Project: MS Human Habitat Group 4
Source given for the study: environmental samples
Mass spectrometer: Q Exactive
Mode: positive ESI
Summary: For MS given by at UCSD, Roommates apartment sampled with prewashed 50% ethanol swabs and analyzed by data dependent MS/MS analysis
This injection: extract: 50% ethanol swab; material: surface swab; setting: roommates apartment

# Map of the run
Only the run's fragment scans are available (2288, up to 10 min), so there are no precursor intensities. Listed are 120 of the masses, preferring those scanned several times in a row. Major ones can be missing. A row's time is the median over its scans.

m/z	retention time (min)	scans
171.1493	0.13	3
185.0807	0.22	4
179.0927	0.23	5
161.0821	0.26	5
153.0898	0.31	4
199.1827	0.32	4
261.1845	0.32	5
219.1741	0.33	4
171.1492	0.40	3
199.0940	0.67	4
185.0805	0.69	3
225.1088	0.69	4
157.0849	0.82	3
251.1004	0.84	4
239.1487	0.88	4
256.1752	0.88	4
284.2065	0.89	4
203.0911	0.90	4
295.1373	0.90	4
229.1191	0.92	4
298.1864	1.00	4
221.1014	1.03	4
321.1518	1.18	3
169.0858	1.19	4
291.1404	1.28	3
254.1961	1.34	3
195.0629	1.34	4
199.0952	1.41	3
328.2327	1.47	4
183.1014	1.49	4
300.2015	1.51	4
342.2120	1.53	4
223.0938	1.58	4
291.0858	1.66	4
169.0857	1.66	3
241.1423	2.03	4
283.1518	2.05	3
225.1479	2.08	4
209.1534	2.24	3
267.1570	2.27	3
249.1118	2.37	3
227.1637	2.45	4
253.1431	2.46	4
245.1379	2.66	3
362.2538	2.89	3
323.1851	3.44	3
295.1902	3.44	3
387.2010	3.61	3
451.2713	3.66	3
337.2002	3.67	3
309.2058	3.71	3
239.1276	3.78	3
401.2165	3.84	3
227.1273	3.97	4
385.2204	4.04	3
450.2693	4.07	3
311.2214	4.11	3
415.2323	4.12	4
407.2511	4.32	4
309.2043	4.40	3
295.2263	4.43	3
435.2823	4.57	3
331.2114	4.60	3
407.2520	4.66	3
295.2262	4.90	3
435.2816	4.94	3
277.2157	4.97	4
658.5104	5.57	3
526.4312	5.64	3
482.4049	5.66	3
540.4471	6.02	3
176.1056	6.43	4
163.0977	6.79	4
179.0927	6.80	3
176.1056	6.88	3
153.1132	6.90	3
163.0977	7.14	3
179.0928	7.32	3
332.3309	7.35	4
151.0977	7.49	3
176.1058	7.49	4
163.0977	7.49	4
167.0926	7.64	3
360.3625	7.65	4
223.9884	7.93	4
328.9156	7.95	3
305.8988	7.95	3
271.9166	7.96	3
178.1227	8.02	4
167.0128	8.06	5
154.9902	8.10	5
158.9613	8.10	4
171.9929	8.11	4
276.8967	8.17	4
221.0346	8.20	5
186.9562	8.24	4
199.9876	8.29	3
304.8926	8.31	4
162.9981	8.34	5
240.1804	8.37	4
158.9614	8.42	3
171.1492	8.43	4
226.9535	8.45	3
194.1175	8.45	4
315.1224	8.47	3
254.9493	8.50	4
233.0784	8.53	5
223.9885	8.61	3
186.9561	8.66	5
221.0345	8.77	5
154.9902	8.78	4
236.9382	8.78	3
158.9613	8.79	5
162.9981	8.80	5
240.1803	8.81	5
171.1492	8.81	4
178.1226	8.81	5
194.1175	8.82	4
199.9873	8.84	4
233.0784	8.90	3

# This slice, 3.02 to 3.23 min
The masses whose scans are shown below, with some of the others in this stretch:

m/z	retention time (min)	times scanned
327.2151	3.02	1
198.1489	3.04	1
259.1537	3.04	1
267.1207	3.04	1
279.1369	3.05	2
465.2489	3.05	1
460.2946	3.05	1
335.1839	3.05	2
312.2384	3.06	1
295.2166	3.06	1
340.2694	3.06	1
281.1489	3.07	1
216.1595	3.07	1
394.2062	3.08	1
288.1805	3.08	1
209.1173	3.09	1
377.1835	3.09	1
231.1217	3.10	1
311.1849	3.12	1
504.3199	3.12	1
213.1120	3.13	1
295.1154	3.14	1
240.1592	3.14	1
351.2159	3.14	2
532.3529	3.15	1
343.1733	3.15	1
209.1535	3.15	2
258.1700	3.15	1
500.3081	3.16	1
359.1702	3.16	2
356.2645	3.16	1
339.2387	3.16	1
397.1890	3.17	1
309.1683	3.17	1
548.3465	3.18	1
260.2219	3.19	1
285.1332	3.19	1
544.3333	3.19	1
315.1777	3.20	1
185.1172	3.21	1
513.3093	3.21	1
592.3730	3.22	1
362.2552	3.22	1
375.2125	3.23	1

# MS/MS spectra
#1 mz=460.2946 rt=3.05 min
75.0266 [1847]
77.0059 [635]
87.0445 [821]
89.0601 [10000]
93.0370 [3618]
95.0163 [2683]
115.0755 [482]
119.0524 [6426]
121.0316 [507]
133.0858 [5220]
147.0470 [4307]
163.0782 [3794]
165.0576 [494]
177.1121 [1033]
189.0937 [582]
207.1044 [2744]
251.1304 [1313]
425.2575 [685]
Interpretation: Low-mass fragments fit 89.0601 C4H9O2+, 87.0445 C4H7O2+.

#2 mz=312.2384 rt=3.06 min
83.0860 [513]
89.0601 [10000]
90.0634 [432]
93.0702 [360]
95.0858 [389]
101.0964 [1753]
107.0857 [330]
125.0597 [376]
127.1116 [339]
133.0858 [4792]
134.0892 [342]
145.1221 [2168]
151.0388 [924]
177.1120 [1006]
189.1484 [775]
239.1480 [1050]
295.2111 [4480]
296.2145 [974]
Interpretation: Ion C14H34NO6+, likely [M+NH4]+ of C14H30O6; structure open. Estimated probability 0.93.
Ranked candidates for C14H30O6 [M+NH4]+:
- 2-[2-[2-[2-(2-butoxyethoxy)ethoxy]ethoxy]ethoxy]ethanol, CCCCOCCOCCOCCOCCOCCO 0.37
- none of these 0.63

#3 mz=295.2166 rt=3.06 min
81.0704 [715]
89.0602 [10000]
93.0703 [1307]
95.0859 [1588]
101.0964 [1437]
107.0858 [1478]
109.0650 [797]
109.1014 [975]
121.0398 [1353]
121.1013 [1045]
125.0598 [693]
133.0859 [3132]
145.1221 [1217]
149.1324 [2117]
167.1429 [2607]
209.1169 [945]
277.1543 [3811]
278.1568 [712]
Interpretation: Low-mass fragments fit 149.1324 C11H17+, 107.0858 C8H11+, 101.0964 C6H13O+, 95.0859 C7H11+, 89.0602 C4H9O2+.

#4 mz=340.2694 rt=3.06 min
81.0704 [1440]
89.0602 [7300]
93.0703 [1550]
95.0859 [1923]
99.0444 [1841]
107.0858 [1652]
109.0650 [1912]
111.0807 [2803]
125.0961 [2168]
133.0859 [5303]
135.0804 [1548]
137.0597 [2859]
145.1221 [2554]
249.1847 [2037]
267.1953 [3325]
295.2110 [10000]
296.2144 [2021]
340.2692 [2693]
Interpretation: Ion formula probably C16H38NO6+. The call may need more than this one scan. Estimated probability 0.65.

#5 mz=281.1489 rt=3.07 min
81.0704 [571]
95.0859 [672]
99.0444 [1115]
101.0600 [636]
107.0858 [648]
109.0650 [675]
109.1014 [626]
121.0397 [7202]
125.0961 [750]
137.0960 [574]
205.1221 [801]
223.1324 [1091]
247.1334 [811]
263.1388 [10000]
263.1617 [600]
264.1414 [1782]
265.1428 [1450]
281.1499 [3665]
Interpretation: Fragment formulas: 263.1388 C14H19N2O3+, 121.0397 C6H5N2O+. Best formula C14H20N2O4 as [M+H]+; not identified further.

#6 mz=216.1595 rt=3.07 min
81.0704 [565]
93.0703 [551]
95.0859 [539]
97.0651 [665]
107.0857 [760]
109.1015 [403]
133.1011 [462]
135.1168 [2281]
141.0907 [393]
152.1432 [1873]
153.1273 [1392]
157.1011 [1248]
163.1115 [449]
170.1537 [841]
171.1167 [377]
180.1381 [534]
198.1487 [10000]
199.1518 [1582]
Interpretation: Ion C11H22NO3+, likely [M+H]+ of C11H21NO3; structure open. Estimated probability 0.97.
Ranked candidates for C11H21NO3 [M+H]+:
- 11-amino-11-oxoundecanoic acid, NC(=O)CCCCCCCCCC(=O)O (in silico) 0.19
- 11-amino-2-oxoundecanoic acid, NCCCCCCCCCC(=O)C(=O)O 0.03
- none of these 0.78

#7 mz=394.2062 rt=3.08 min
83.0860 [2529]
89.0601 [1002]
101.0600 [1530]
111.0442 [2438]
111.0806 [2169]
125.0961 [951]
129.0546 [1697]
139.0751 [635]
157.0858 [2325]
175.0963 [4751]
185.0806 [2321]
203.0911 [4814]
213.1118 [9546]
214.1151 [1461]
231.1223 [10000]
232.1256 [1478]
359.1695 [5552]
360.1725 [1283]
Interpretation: Peaks explained: 359.1695 C17H27O8+, 231.1223 C11H19O5+, 213.1118 C11H17O4+, 203.0911 C9H15O5+. Ion C17H32NO9+, likely [M+NH4]+ of C17H28O9; structure open. Estimated probability 0.98.

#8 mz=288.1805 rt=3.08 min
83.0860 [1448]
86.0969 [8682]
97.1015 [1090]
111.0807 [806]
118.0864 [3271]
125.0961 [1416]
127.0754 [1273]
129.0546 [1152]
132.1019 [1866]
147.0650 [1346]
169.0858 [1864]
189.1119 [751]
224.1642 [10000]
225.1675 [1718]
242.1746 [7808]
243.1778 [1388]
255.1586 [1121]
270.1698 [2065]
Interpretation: Assigned ions: 224.1642 C13H22NO2+, 86.0969 C5H12N+. Ion C14H26NO5+, likely [M+H]+ of C14H25NO5; structure open. Estimated probability 0.99. Likely class: Carboxylic acids and derivatives.

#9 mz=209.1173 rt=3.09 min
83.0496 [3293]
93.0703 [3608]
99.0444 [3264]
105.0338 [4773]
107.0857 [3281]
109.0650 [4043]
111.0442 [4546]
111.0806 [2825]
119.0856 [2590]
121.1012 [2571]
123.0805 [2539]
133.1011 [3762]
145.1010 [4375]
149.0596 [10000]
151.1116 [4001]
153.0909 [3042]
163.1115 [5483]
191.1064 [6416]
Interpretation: The ion is C12H17O3+. Estimated probability 0.99.

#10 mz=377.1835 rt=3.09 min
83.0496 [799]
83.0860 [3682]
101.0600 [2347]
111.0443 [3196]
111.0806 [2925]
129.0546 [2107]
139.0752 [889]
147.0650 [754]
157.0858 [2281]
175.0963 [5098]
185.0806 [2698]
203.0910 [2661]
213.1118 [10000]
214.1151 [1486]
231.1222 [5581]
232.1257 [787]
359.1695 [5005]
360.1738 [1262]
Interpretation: Low-mass fragments fit 129.0546 C6H9O3+, 111.0806 C7H11O+, 111.0443 C6H7O2+, 101.0600 C5H9O2+, 83.0860 C6H11+. Ranked ion formulas (unconfirmed): C16H30N2O6P+, score 0.08.

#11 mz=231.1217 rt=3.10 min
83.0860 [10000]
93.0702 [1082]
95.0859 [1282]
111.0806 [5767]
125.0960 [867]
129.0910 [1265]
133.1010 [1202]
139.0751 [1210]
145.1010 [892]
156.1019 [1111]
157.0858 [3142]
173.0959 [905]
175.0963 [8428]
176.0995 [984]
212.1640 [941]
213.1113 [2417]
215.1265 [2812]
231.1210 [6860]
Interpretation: Losses from the precursor: H2O to 213.1113. Low-mass fragments fit 156.1019 C8H14NO2+, 129.0910 C7H13O2+, 111.0806 C7H11O+, 95.0859 C7H11+, 83.0860 C6H11+.

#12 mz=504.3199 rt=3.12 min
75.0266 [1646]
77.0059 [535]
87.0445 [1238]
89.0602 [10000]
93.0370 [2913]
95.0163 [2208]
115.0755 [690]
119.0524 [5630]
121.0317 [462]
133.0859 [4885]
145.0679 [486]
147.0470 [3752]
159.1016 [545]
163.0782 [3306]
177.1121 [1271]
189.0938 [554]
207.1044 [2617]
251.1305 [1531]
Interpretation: Low-mass fragments fit 159.1016 C8H15O3+, 115.0755 C6H11O2+, 89.0602 C4H9O2+, 87.0445 C4H7O2+.

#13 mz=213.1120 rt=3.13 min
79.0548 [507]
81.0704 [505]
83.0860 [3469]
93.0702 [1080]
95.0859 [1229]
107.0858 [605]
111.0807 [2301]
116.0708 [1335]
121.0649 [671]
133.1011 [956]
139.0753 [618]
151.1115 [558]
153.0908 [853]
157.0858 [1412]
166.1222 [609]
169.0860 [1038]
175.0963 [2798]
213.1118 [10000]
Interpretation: Assigned product ions: 175.0963 C8H15O4+, 157.0858 C8H13O3+, 111.0807 C7H11O+, 95.0859 C7H11+, 93.0702 C7H9+, 83.0860 C6H11+. The ion is C11H17O4+. Possibly formed in the source. Estimated probability 0.99.

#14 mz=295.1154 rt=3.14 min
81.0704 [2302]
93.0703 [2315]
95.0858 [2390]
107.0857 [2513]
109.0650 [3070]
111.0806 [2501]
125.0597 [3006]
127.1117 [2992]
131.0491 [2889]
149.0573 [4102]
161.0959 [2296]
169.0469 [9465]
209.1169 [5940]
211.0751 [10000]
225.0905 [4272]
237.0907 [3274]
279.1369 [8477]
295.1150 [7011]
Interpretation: Losses from the precursor: C6H10O4 to 149.0573. Ion formula probably C13H20NaO6+. This ion alone may not settle the call. Estimated probability 0.84.

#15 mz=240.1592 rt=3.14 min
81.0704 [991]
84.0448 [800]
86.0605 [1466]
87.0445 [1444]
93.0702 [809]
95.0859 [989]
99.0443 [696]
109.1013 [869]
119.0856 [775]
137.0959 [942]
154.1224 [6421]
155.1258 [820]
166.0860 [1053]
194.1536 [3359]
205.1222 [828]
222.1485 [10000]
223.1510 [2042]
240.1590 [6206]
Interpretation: The ion is C13H22NO3+. Estimated probability 1.00.

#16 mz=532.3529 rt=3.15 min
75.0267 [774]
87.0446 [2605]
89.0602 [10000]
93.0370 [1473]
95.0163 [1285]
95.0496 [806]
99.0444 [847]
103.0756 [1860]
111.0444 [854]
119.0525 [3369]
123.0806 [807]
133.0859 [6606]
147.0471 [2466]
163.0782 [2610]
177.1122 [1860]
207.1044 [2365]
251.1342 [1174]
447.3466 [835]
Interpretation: Low-mass fragments fit 111.0444 C6H7O2+, 103.0756 C5H11O2+, 99.0444 C5H7O2+, 89.0602 C4H9O2+, 87.0446 C4H7O2+.

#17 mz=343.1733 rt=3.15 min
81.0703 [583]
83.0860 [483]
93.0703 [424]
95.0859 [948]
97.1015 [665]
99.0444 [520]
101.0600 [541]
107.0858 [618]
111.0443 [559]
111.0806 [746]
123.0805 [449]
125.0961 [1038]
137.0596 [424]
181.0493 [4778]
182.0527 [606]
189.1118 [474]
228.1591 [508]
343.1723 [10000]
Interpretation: Low-mass fragments fit 111.0806 C7H11O+, 107.0858 C8H11+, 97.1015 C7H13+, 95.0859 C7H11+, 81.0703 C6H9+. Ranked ion formulas (unconfirmed): C17H27O7+, score 0.21.

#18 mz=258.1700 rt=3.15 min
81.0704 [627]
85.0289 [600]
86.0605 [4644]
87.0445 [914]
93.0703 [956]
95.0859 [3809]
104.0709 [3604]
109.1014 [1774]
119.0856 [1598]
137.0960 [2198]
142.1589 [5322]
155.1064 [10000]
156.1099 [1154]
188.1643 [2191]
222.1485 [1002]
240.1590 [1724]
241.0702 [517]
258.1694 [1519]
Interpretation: Ion C13H24NO4+, likely [M+H]+ of C13H23NO4; structure open. Estimated probability 0.86.

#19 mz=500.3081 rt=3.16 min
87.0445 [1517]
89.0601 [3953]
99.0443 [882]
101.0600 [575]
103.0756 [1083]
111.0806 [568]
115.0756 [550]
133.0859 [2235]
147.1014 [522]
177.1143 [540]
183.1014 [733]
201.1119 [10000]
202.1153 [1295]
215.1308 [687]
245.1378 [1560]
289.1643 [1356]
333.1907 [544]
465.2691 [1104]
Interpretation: Low-mass fragments fit 103.0756 C5H11O2+, 101.0600 C5H9O2+, 99.0443 C5H7O2+, 89.0601 C4H9O2+, 87.0445 C4H7O2+. Ranked ion formulas (unconfirmed): C22H46NO11+, score 0.10.

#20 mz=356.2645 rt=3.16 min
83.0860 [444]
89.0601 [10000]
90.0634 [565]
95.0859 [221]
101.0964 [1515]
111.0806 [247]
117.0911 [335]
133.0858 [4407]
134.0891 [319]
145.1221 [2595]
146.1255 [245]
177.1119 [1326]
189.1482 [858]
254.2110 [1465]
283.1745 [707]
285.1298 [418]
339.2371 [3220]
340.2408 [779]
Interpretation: [M+NH4]+ of C16H34O7; best candidate, uncertain: CCCCOCCOCCOCCOCCOCCOCCO. Estimated probability 0.69. Likely class: Organooxygen compounds.
Ranked candidates for C16H34O7 [M+NH4]+:
- CCCCOCCOCCOCCOCCOCCOCCO 0.69
- CC(C)COCCOCCOCCOCCOCCOCCO 0.03
- none of these 0.28

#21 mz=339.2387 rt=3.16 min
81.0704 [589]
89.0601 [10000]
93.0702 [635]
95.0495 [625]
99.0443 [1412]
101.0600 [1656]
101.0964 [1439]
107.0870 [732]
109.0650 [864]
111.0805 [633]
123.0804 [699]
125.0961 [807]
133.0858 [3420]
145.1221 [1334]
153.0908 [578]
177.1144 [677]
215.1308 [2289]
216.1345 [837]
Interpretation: Appears at about the same time as scan 20, and together they fit one molecule, C16H34O7, as [M+NH4]+ there and [M+H]+ here. Without that clue: Low-mass fragments fit 109.0650 C7H9O+, 101.0964 C6H13O+, 101.0600 C5H9O2+, 99.0443 C5H7O2+, 89.0601 C4H9O2+. Ranked ion formulas (unconfirmed): C16H35O7+, score 0.12.

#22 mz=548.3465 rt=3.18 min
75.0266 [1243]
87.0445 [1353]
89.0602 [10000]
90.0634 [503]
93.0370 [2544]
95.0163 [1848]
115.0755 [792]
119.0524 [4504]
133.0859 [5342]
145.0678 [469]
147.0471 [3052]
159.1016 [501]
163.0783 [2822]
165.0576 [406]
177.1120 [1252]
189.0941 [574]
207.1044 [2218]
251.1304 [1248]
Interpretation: Low-mass fragments fit 159.1016 C8H15O3+, 115.0755 C6H11O2+, 89.0602 C4H9O2+, 87.0445 C4H7O2+.

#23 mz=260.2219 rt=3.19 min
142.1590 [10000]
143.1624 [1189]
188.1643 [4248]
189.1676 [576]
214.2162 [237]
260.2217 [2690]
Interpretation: Ion C14H30NO3+, likely [M+H]+ of C14H29NO3; structure open. Estimated probability 0.97. Likely class: Carboxylic acids and derivatives.
Ranked candidates for C14H29NO3 [M+H]+:
- CCCCCCCCC(NC(C)(C)CO)C(=O)O (in silico) 0.11
- none of these 0.89

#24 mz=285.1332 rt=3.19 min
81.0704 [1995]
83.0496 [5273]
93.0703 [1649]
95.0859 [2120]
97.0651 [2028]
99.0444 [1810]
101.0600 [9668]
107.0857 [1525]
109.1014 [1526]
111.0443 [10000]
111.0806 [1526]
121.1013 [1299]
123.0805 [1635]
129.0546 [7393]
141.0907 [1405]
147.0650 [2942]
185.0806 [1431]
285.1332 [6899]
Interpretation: Losses from the precursor: C6H8O6 to 109.1014. Ion C14H21O6+, likely [M+H]+ of C14H20O6; structure open. Estimated probability 0.77.
Ranked candidates for C14H20O6 [M+H]+:
- Clonostachydiol, CC1CCC(O)C=CC(=O)OC(C)C(O)C=CC(=O)O1 0.29
- CC1CCC(O)C=CC(=O)OC(C)C(=O)CCC(=O)O1 0.13
- none of these 0.58

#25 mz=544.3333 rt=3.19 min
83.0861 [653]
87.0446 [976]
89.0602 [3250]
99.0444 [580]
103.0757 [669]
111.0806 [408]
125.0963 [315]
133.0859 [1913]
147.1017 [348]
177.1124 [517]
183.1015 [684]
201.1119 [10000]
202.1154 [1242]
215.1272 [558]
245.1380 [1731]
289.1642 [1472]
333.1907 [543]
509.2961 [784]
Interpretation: [M+NH4]+ of C24H46O12; best candidate, uncertain: O=C(CCCCCCC(=O)OCCOCCOCCOCCO)OCCOCCOCCOCCO. Estimated probability 0.60. Likely class: Fatty Acyls.
Ranked candidates for C24H46O12 [M+NH4]+:
- O=C(CCCCCCC(=O)OCCOCCOCCOCCO)OCCOCCOCCOCCO 0.60
- none of these 0.40

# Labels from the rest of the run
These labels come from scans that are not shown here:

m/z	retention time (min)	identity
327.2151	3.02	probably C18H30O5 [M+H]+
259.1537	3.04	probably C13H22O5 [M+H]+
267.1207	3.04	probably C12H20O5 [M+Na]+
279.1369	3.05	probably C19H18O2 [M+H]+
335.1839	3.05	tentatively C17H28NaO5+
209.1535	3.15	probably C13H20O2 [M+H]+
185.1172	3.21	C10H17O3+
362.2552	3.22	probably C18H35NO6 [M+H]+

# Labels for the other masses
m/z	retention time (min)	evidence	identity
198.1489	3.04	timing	probably [M+H-H2O]+ of the molecule that gives 216.1595 (C11H21NO3)
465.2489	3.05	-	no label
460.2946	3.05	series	probably a PEG-type polymer or detergent, in a series with steps of C2H4O
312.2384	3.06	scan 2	probably C14H30O6 [M+NH4]+
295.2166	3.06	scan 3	no label
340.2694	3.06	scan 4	tentatively C16H38NO6+
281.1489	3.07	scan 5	probably C14H20N2O4 [M+H]+
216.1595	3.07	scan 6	probably C11H21NO3 [M+H]+
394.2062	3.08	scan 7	probably C17H28O9 [M+NH4]+
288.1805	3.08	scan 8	probably C14H25NO5 [M+H]+
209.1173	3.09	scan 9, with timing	probably [M+H-2H2O]+ of the molecule that gives 267.1207 (C12H20O5)
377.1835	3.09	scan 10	no label
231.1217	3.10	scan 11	no label
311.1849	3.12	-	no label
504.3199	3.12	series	probably a PEG-type polymer or detergent, in a series with steps of C2H4O
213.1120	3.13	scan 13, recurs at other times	C11H17O4+ (perhaps background, or a peak's tail)
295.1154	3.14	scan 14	tentatively C13H20NaO6+
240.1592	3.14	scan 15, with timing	probably [M+H-H2O]+ of the molecule that gives 258.1700 (C13H23NO4)
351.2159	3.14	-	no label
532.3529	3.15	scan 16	no label
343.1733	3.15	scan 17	no label
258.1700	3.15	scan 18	probably C13H23NO4 [M+H]+
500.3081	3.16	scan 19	no label
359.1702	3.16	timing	probably [M+H-H2O]+ of the molecule that gives 394.2062 (C17H28O9)
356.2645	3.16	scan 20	tentatively CCCCOCCOCCOCCOCCOCCOCCO, C16H34O7 [M+NH4]+, usually a lab contaminant
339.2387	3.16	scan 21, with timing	probably [M+H]+ of the molecule that gives 356.2645 (tentatively CCCCOCCOCCOCCOCCOCCOCCO), usually a lab contaminant
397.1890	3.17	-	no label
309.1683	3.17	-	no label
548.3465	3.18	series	probably a PEG-type polymer or detergent, in a series with steps of C2H4O
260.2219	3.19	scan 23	probably C14H29NO3 [M+H]+
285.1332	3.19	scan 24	probably C14H20O6 [M+H]+
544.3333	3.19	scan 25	tentatively O=C(CCCCCCC(=O)OCCOCCOCCOCCO)OCCOCCOCCOCCO, C24H46O12 [M+NH4]+, usually a lab contaminant
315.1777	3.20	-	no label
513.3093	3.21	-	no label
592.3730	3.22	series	probably a PEG-type polymer or detergent, in a series with steps of C2H4O
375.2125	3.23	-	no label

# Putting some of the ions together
- At 3.04 min, 2 masses probably come from one molecule, C12H20O5: 267.1207 [M+Na]+ and 209.1173 [M+H-2H2O]+.
- At 3.07 min, 2 masses probably come from one molecule, C11H21NO3: 216.1595 [M+H]+ and 198.1489 [M+H-H2O]+.
- At 3.08 min, 2 masses probably come from one molecule, C17H28O9: 394.2062 [M+NH4]+ and 359.1702 [M+H-H2O]+.
- At 3.15 min, 2 masses probably come from one molecule, C13H23NO4: 258.1700 [M+H]+ and 240.1592 [M+H-H2O]+.
- At 3.16 min, 2 masses probably come from one molecule, tentatively CCCCOCCOCCOCCOCCOCCOCCO (C16H34O7), usually a lab contaminant: 356.2645 [M+NH4]+ and 339.2387 [M+H]+.